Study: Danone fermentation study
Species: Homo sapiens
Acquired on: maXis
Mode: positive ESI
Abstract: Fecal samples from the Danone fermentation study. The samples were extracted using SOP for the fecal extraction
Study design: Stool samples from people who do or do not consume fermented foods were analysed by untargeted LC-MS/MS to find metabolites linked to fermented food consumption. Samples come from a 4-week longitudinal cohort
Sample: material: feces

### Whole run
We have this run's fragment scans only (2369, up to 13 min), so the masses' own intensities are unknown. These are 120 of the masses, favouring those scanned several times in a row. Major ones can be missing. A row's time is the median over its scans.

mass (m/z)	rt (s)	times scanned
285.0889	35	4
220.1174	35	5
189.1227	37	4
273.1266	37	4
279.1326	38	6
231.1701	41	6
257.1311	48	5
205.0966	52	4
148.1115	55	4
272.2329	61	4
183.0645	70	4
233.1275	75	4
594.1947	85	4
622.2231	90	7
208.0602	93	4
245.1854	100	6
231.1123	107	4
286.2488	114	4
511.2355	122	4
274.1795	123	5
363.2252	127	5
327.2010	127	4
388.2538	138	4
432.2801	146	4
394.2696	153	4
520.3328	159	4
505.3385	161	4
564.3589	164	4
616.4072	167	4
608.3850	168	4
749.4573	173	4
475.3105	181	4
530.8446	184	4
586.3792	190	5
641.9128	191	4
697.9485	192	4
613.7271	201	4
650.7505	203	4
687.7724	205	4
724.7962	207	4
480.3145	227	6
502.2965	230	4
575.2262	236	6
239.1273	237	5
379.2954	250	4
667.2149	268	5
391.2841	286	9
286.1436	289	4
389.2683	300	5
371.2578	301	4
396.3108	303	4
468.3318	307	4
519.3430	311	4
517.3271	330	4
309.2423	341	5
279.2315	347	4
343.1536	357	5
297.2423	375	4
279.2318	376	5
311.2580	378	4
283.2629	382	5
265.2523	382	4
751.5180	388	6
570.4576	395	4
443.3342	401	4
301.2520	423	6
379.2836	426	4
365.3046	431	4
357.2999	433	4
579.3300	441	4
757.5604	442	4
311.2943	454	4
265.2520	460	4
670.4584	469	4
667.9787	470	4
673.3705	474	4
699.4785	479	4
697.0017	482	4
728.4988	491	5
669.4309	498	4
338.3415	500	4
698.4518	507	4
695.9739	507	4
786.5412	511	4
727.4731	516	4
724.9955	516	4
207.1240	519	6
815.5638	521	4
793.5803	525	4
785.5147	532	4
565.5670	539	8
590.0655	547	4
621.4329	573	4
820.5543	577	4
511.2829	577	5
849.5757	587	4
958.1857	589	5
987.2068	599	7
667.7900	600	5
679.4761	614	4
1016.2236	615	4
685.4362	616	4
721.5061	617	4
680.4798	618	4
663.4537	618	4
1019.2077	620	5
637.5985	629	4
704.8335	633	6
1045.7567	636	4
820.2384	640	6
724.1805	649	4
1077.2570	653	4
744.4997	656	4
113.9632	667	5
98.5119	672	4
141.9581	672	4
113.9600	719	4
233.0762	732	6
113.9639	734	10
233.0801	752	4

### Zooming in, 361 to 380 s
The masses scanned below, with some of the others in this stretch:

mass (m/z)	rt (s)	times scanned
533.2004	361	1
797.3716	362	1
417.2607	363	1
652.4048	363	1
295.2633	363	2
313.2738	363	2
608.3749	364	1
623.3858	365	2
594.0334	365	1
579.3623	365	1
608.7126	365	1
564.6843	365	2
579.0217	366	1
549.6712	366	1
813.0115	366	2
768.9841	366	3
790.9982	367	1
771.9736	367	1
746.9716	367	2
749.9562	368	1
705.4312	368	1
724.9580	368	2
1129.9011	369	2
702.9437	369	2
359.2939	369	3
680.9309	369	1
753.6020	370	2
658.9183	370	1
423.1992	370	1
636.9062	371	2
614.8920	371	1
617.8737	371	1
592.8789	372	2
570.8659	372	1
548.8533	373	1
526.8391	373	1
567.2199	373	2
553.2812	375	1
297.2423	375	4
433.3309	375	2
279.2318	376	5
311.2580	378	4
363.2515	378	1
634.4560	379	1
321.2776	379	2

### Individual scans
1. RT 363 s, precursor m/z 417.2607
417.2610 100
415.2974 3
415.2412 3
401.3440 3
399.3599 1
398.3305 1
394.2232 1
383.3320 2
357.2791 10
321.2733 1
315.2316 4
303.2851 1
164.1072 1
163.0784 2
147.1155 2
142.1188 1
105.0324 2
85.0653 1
Tentative composition C23H38NaO5+. A better scan would help confirm this.

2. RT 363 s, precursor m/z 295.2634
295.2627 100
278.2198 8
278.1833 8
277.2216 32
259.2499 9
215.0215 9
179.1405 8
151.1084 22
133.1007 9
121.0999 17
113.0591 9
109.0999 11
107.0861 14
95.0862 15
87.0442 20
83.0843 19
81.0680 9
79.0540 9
Tentative composition C19H35O2+.

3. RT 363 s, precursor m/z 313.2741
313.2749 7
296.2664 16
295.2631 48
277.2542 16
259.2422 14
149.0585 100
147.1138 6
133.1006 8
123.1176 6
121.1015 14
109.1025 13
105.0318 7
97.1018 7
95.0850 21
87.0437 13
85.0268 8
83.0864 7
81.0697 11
Ion formula C19H37O3+; adduct and structure open.

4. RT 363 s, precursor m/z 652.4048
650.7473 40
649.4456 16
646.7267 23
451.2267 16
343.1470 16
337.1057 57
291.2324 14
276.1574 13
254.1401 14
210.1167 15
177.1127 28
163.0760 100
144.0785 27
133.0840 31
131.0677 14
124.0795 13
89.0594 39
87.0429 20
Tentative composition C35H58NO10+. The call may need more than this one scan.

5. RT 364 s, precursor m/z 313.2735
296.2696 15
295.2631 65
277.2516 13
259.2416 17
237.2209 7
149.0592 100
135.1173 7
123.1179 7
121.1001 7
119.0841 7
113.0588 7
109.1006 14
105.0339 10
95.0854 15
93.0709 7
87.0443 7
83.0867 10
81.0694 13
Ion formula C19H37O3+; adduct and structure open. (p = 0.95).
Peaks:
- 81.0694 = C6H9+
- 87.0443 = C4H7O2+
- 95.0854 = C7H11+
- 109.1006 = C8H13+
- 113.0588 = C6H9O2+
- 119.0841 = C9H11+
- 121.1001 = C9H13+
- 135.1173 = C10H15+
- 237.2209 = C16H29O+ (C3H8O2 lost)
- 259.2416 = C19H31+ (3 H2O lost)
- 277.2516 = C19H33O+ (2 H2O lost)
- 295.2631 = C19H35O2+ (H2O lost)

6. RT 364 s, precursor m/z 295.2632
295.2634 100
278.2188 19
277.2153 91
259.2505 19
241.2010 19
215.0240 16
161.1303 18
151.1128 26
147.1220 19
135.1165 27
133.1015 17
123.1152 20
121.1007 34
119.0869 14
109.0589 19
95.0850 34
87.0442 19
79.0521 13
Tentative composition C19H35O2+.

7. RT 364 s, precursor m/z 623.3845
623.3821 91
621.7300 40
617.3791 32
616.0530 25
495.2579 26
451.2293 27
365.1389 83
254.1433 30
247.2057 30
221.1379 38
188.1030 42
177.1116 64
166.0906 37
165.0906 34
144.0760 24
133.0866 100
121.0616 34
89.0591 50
Small ions: 144.0760 C5H10N3O2+, 89.0591 C4H9O2+. Possible markers: 89.0591 (polyethylene glycol unit). No confident formula. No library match.

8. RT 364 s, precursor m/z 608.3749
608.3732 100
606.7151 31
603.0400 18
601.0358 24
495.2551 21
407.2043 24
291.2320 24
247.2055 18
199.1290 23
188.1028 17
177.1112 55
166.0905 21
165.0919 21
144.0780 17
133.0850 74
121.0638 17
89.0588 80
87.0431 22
Small ions: 89.0588 C4H9O2+, 87.0431 C4H7O2+. Possible markers: 89.0588 (polyethylene glycol unit). No confident formula. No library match.

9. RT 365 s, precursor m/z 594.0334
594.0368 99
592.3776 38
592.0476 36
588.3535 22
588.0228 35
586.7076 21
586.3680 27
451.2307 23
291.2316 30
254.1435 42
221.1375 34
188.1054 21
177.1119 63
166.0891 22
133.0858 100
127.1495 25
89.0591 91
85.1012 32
Small ions: 133.0858 C6H13O3+, 89.0591 C4H9O2+, 85.1012 C6H13+. Possible markers: 133.0858 (polyethylene glycol unit), 89.0591 (polyethylene glycol unit). No confident formula. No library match.

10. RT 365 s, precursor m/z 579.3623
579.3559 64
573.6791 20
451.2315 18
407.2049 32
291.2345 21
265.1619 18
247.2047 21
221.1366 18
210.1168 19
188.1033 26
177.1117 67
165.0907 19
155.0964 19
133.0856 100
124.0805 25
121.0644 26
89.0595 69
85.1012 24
Small ions: 133.0856 C6H13O3+, 121.0644 C8H9O+, 89.0595 C4H9O2+, 85.1012 C6H13+. Possible markers: 133.0856 (polyethylene glycol unit), 89.0595 (polyethylene glycol unit). No confident formula. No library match.

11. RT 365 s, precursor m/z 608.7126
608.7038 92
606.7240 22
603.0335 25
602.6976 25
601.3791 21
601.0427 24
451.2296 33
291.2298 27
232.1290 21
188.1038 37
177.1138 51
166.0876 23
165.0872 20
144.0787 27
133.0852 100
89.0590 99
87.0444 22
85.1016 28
Small ions: 89.0590 C4H9O2+, 87.0444 C4H7O2+, 85.1016 C6H13+. Possible markers: 89.0590 (polyethylene glycol unit). No confident formula. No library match.

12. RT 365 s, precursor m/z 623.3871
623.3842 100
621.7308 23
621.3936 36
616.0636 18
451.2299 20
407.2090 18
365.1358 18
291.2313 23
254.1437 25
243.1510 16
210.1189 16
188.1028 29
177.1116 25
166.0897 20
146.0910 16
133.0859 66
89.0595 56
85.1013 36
Small ions: 146.0910 C5H12N3O2+, 133.0859 C6H13O3+, 89.0595 C4H9O2+, 85.1013 C6H13+. Possible markers: 133.0859 (polyethylene glycol unit), 89.0595 (polyethylene glycol unit). No confident formula. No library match.

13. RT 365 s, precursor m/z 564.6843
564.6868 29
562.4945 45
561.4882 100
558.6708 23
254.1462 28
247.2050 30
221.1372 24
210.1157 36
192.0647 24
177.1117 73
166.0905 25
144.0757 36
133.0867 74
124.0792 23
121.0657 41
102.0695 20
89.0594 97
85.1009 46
Small ions: 144.0757 C5H10N3O2+, 89.0594 C4H9O2+, 85.1009 C6H13+. Possible markers: 89.0594 (polyethylene glycol unit). No confident formula. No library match.

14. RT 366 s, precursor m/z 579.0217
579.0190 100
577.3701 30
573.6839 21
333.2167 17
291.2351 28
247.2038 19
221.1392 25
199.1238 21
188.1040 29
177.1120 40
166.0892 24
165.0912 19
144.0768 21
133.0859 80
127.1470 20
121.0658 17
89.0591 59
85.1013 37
Small ions: 165.0912 C10H13O2+, 133.0859 C6H13O3+, 127.1470 C9H19+, 89.0591 C4H9O2+, 85.1013 C6H13+. Possible markers: 133.0859 (polyethylene glycol unit), 89.0591 (polyethylene glycol unit). No confident formula. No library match.

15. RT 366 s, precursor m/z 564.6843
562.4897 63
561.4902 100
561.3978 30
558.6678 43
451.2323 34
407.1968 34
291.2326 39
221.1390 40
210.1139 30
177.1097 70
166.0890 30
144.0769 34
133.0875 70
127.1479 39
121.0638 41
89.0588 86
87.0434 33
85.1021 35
Small ions: 127.1479 C9H19+, 89.0588 C4H9O2+, 87.0434 C4H7O2+. Possible markers: 89.0588 (polyethylene glycol unit). No confident formula. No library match.

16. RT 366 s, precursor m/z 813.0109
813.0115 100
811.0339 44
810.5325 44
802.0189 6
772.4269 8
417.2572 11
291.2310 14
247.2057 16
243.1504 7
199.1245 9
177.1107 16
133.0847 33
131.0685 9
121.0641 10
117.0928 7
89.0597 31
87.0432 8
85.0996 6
Small ions: 89.0597 C4H9O2+, 87.0432 C4H7O2+. Possible markers: 89.0597 (polyethylene glycol unit). No confident formula. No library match.

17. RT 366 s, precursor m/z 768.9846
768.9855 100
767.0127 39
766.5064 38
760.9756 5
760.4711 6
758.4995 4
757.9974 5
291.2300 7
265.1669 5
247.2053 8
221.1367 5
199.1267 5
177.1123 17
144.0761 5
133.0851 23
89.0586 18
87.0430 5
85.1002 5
Small ions: 144.0761 C5H10N3O2+, 89.0586 C4H9O2+, 87.0430 C4H7O2+, 85.1002 C6H13+. Possible markers: 89.0586 (polyethylene glycol unit). No confident formula. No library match.

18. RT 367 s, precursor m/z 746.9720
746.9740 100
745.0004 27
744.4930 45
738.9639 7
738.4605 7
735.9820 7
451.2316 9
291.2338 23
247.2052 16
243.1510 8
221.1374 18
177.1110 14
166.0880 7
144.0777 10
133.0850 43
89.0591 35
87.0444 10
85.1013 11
Small ions: 89.0591 C4H9O2+, 87.0444 C4H7O2+, 85.1013 C6H13+. Possible markers: 89.0591 (polyethylene glycol unit). No confident formula. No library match.

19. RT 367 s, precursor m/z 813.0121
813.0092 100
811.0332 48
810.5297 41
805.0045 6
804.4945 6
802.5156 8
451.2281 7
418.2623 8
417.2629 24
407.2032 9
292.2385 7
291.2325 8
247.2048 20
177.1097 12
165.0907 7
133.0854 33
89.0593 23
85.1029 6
Small ions: 133.0854 C6H13O3+, 89.0593 C4H9O2+. Possible markers: 133.0854 (polyethylene glycol unit), 89.0593 (polyethylene glycol unit). No confident formula. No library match.

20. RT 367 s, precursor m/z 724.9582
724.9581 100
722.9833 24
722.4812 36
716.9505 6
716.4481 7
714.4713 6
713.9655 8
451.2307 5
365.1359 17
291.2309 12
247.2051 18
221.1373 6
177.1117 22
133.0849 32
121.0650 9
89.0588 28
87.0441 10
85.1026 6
Small ions: 121.0650 C8H9O+, 89.0588 C4H9O2+, 87.0441 C4H7O2+. Possible markers: 89.0588 (polyethylene glycol unit). No confident formula. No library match.

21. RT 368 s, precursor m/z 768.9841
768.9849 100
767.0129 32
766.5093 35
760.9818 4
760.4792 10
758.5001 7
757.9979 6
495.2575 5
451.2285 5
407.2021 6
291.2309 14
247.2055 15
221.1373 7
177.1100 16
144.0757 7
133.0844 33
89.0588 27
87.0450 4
Small ions: 144.0757 C5H10N3O2+, 89.0588 C4H9O2+. Possible markers: 89.0588 (polyethylene glycol unit). No confident formula. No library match.

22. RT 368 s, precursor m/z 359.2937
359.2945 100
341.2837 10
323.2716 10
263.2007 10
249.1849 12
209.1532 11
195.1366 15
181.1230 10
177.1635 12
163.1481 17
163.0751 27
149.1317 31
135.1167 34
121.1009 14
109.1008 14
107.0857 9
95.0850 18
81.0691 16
Ion formula C24H39O2+; adduct and structure open. (p = 1.00).
Peaks:
- 81.0691 = C6H9+
- 95.0850 = C7H11+
- 107.0857 = C8H11+
- 109.1008 = C8H13+
- 121.1009 = C9H13+
- 135.1167 = C10H15+
- 149.1317 = C11H17+
- 163.0751 = C10H11O2+
- 163.1481 = C12H19+
- 177.1635 = C13H21+
- 195.1366 = C12H19O2+
- 209.1532 = C13H21O2+
- 249.1849 = C16H25O2+
- 263.2007 = C17H27O2+ (C7H12 lost)
- 323.2716 = C24H35+ (2 H2O lost)
- 341.2837 = C24H37O+ (H2O lost)
- 359.2945 = precursor

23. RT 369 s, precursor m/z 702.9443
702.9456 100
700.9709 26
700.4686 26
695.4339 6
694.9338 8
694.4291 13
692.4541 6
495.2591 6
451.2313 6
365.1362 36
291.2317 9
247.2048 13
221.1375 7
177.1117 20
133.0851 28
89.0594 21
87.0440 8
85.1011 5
Small ions: 89.0594 C4H9O2+, 87.0440 C4H7O2+, 85.1011 C6H13+. Possible markers: 89.0594 (polyethylene glycol unit). No confident formula. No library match.

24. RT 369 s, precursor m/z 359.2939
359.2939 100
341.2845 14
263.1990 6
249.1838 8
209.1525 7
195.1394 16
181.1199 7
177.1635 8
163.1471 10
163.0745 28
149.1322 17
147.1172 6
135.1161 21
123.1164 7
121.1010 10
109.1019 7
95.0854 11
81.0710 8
Tentatively Lithocholic acid, CC(CCC(=O)O)C1CCC2C3CCC4CC(O)CCC4(C)C3CCC12C (C24H40O3, [M+H-H2O]+). (p = 0.52).
Candidates for C24H40O3 [M+H-H2O]+, with the chance of each:
- Lithocholic acid, CC(CCC(=O)O)C1CCC2C3CCC4CC(O)CCC4(C)C3CCC12C 0.52
- CC(CCC(=O)O)C1CCC2C3CCC4(O)CCCCC4(C)C3CCC12C 0.04
- CC(CCC(=O)O)C1CCC2C3CCC4CCCC(O)C4(C)C3CCC12C 0.04
- none of these 0.40
Peaks:
- 95.0854 = C7H11+
- 121.1010 = C9H13+
- 123.1164 = C9H15+
- 135.1161 = C10H15+
- 147.1172 = C11H15+
- 149.1322 = C11H17+
- 163.0745 = C10H11O2+
- 163.1471 = C12H19+
- 177.1635 = C13H21+
- 209.1525 = C13H21O2+
- 249.1838 = C16H25O2+
- 263.1990 = C17H27O2+ (C7H12 lost)
- 359.2939 = precursor

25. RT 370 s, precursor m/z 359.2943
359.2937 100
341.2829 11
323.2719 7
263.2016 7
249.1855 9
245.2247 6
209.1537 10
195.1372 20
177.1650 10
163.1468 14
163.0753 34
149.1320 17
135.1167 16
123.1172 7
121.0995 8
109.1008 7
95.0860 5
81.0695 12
Tentatively Lithocholic acid, CC(CCC(=O)O)C1CCC2C3CCC4CC(O)CCC4(C)C3CCC12C (C24H40O3, [M+H-H2O]+). (p = 0.52).
Candidates for C24H40O3 [M+H-H2O]+, with the chance of each:
- Lithocholic acid, CC(CCC(=O)O)C1CCC2C3CCC4CC(O)CCC4(C)C3CCC12C 0.52
- CC(CCC(=O)O)C1CCC2C3CCC4(O)CCCCC4(C)C3CCC12C 0.04
- CC(CCC(=O)O)C1CCC2C3CCC4CCCC(O)C4(C)C3CCC12C 0.04
- none of these 0.40
Peaks:
- 81.0695 = C6H9+
- 95.0860 = C7H11+
- 109.1008 = C8H13+
- 123.1172 = C9H15+
- 135.1167 = C10H15+
- 149.1320 = C11H17+
- 163.0753 = C10H11O2+
- 163.1468 = C12H19+
- 195.1372 = C12H19O2+
- 209.1537 = C13H21O2+
- 245.2247 = C18H29+
- 323.2719 = C24H35+ (2 H2O lost)
- 341.2829 = C24H37O+ (H2O lost)
- 359.2937 = precursor

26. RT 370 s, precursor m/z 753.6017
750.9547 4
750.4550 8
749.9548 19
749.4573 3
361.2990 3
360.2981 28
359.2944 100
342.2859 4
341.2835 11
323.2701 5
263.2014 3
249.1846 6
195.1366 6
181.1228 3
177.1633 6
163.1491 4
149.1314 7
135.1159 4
Appears at about the same time as scan 24, and the two masses fit one molecule, C24H40O3, as [M+H-H2O]+ there and [2M+H]+ here. That would make the ion C48H81O6+.
Peaks:
- 135.1159 = C10H15+
- 149.1314 = C11H17+
- 177.1633 = C13H21+
- 195.1366 = C12H19O2+
- 249.1846 = C16H25O2+
- 341.2835 = C24H37O+
- 359.2944 = C24H39O2+

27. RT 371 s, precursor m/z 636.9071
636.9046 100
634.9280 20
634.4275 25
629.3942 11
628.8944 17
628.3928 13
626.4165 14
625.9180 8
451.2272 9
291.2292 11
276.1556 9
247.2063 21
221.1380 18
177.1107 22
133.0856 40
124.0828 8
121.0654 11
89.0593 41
Small ions: 133.0856 C6H13O3+, 89.0593 C4H9O2+. Possible markers: 133.0856 (polyethylene glycol unit), 89.0593 (polyethylene glycol unit). No confident formula. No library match.

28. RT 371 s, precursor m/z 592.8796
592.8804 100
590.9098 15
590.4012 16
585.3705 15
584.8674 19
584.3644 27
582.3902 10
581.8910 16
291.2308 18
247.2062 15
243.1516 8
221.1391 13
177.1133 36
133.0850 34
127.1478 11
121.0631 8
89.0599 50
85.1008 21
Small ions: 127.1478 C9H19+, 89.0599 C4H9O2+, 85.1008 C6H13+. Possible markers: 89.0599 (polyethylene glycol unit). No confident formula. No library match.

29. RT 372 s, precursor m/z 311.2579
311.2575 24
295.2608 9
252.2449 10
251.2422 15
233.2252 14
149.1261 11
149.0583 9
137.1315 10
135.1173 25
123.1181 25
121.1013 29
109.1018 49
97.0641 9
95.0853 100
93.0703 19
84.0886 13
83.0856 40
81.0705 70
Ion formula C19H35O3+; adduct and structure open. (p = 1.00).
Peaks:
- 81.0705 = C6H9+
- 83.0856 = C6H11+
- 93.0703 = C7H9+
- 95.0853 = C7H11+
- 97.0641 = C6H9O+
- 121.1013 = C9H13+
- 135.1173 = C10H15+
- 137.1315 = C10H17+
- 233.2252 = C17H29+ (C2H6O3 lost)
- 311.2575 = precursor

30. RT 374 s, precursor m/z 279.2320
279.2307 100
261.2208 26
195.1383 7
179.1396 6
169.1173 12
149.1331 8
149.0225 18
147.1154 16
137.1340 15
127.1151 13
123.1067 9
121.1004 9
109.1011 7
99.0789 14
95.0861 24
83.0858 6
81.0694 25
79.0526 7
Ion formula C18H31O2+; adduct and structure open.

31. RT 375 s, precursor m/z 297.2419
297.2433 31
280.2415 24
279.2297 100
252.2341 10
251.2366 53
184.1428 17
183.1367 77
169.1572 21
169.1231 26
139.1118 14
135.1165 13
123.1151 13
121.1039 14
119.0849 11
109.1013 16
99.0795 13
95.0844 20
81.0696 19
Ion formula C18H33O3+; adduct and structure open. (p = 1.00).
Peaks:
- 81.0696 = C6H9+
- 95.0844 = C7H11+
- 99.0795 = C6H11O+
- 109.1013 = C8H13+
- 119.0849 = C9H11+
- 135.1165 = C10H15+
- 139.1118 = C9H15O+
- 169.1572 = C11H21O+
- 183.1367 = C11H19O2+
- 251.2366 = C17H31O+ (CH2O2 lost)
- 279.2297 = C18H31O2+ (H2O lost)
- 297.2433 = precursor

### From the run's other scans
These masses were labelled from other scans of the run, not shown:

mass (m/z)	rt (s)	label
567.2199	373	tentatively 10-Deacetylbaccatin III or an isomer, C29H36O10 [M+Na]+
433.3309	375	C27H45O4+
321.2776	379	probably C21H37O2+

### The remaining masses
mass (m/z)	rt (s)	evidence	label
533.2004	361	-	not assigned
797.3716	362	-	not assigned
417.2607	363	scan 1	tentatively C23H38NaO5+
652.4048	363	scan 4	tentatively C35H58NO10+
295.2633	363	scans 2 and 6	tentatively C19H35O2+
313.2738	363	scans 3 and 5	probably C19H37O3+
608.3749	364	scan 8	not assigned
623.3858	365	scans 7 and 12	not assigned
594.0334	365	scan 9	not assigned
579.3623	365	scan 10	not assigned
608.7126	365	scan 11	not assigned
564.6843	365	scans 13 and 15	not assigned
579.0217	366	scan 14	not assigned
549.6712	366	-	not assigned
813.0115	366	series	likely an ethoxylated polymer, in a series with steps of C2H4O
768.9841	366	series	likely an ethoxylated polymer, in a series with steps of C2H4O
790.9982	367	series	likely an ethoxylated polymer, in a series with steps of C2H4O
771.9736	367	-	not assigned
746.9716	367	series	likely an ethoxylated polymer, in a series with steps of C2H4O
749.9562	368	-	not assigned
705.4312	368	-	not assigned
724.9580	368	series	likely an ethoxylated polymer, in a series with steps of C2H4O
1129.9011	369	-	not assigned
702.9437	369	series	likely an ethoxylated polymer, in a series with steps of C2H4O
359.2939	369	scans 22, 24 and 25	tentatively Lithocholic acid, C24H40O3 [M+H-H2O]+
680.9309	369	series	likely an ethoxylated polymer, in a series with steps of C2H4O
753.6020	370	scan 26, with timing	probably [2M+H]+ of the molecule that gives 359.2939 (tentatively Lithocholic acid)
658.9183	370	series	likely an ethoxylated polymer, in a series with steps of C2H4O
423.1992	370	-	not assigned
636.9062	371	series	likely an ethoxylated polymer, in a series with steps of C2H4O
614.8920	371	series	likely an ethoxylated polymer, in a series with steps of C2H4O
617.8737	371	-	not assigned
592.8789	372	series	likely an ethoxylated polymer, in a series with steps of C2H4O
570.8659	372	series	likely an ethoxylated polymer, in a series with steps of C2H4O
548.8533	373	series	likely an ethoxylated polymer, in a series with steps of C2H4O
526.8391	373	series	likely an ethoxylated polymer, in a series with steps of C2H4O
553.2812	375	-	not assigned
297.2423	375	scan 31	C18H33O3+
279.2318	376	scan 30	probably C18H31O2+
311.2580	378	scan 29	C19H35O3+
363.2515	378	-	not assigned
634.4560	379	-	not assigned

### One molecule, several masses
- At 369 s, 2 masses probably come from one molecule, tentatively Lithocholic acid (C24H40O3): 359.2939 [M+H-H2O]+ and 753.6020 [2M+H]+.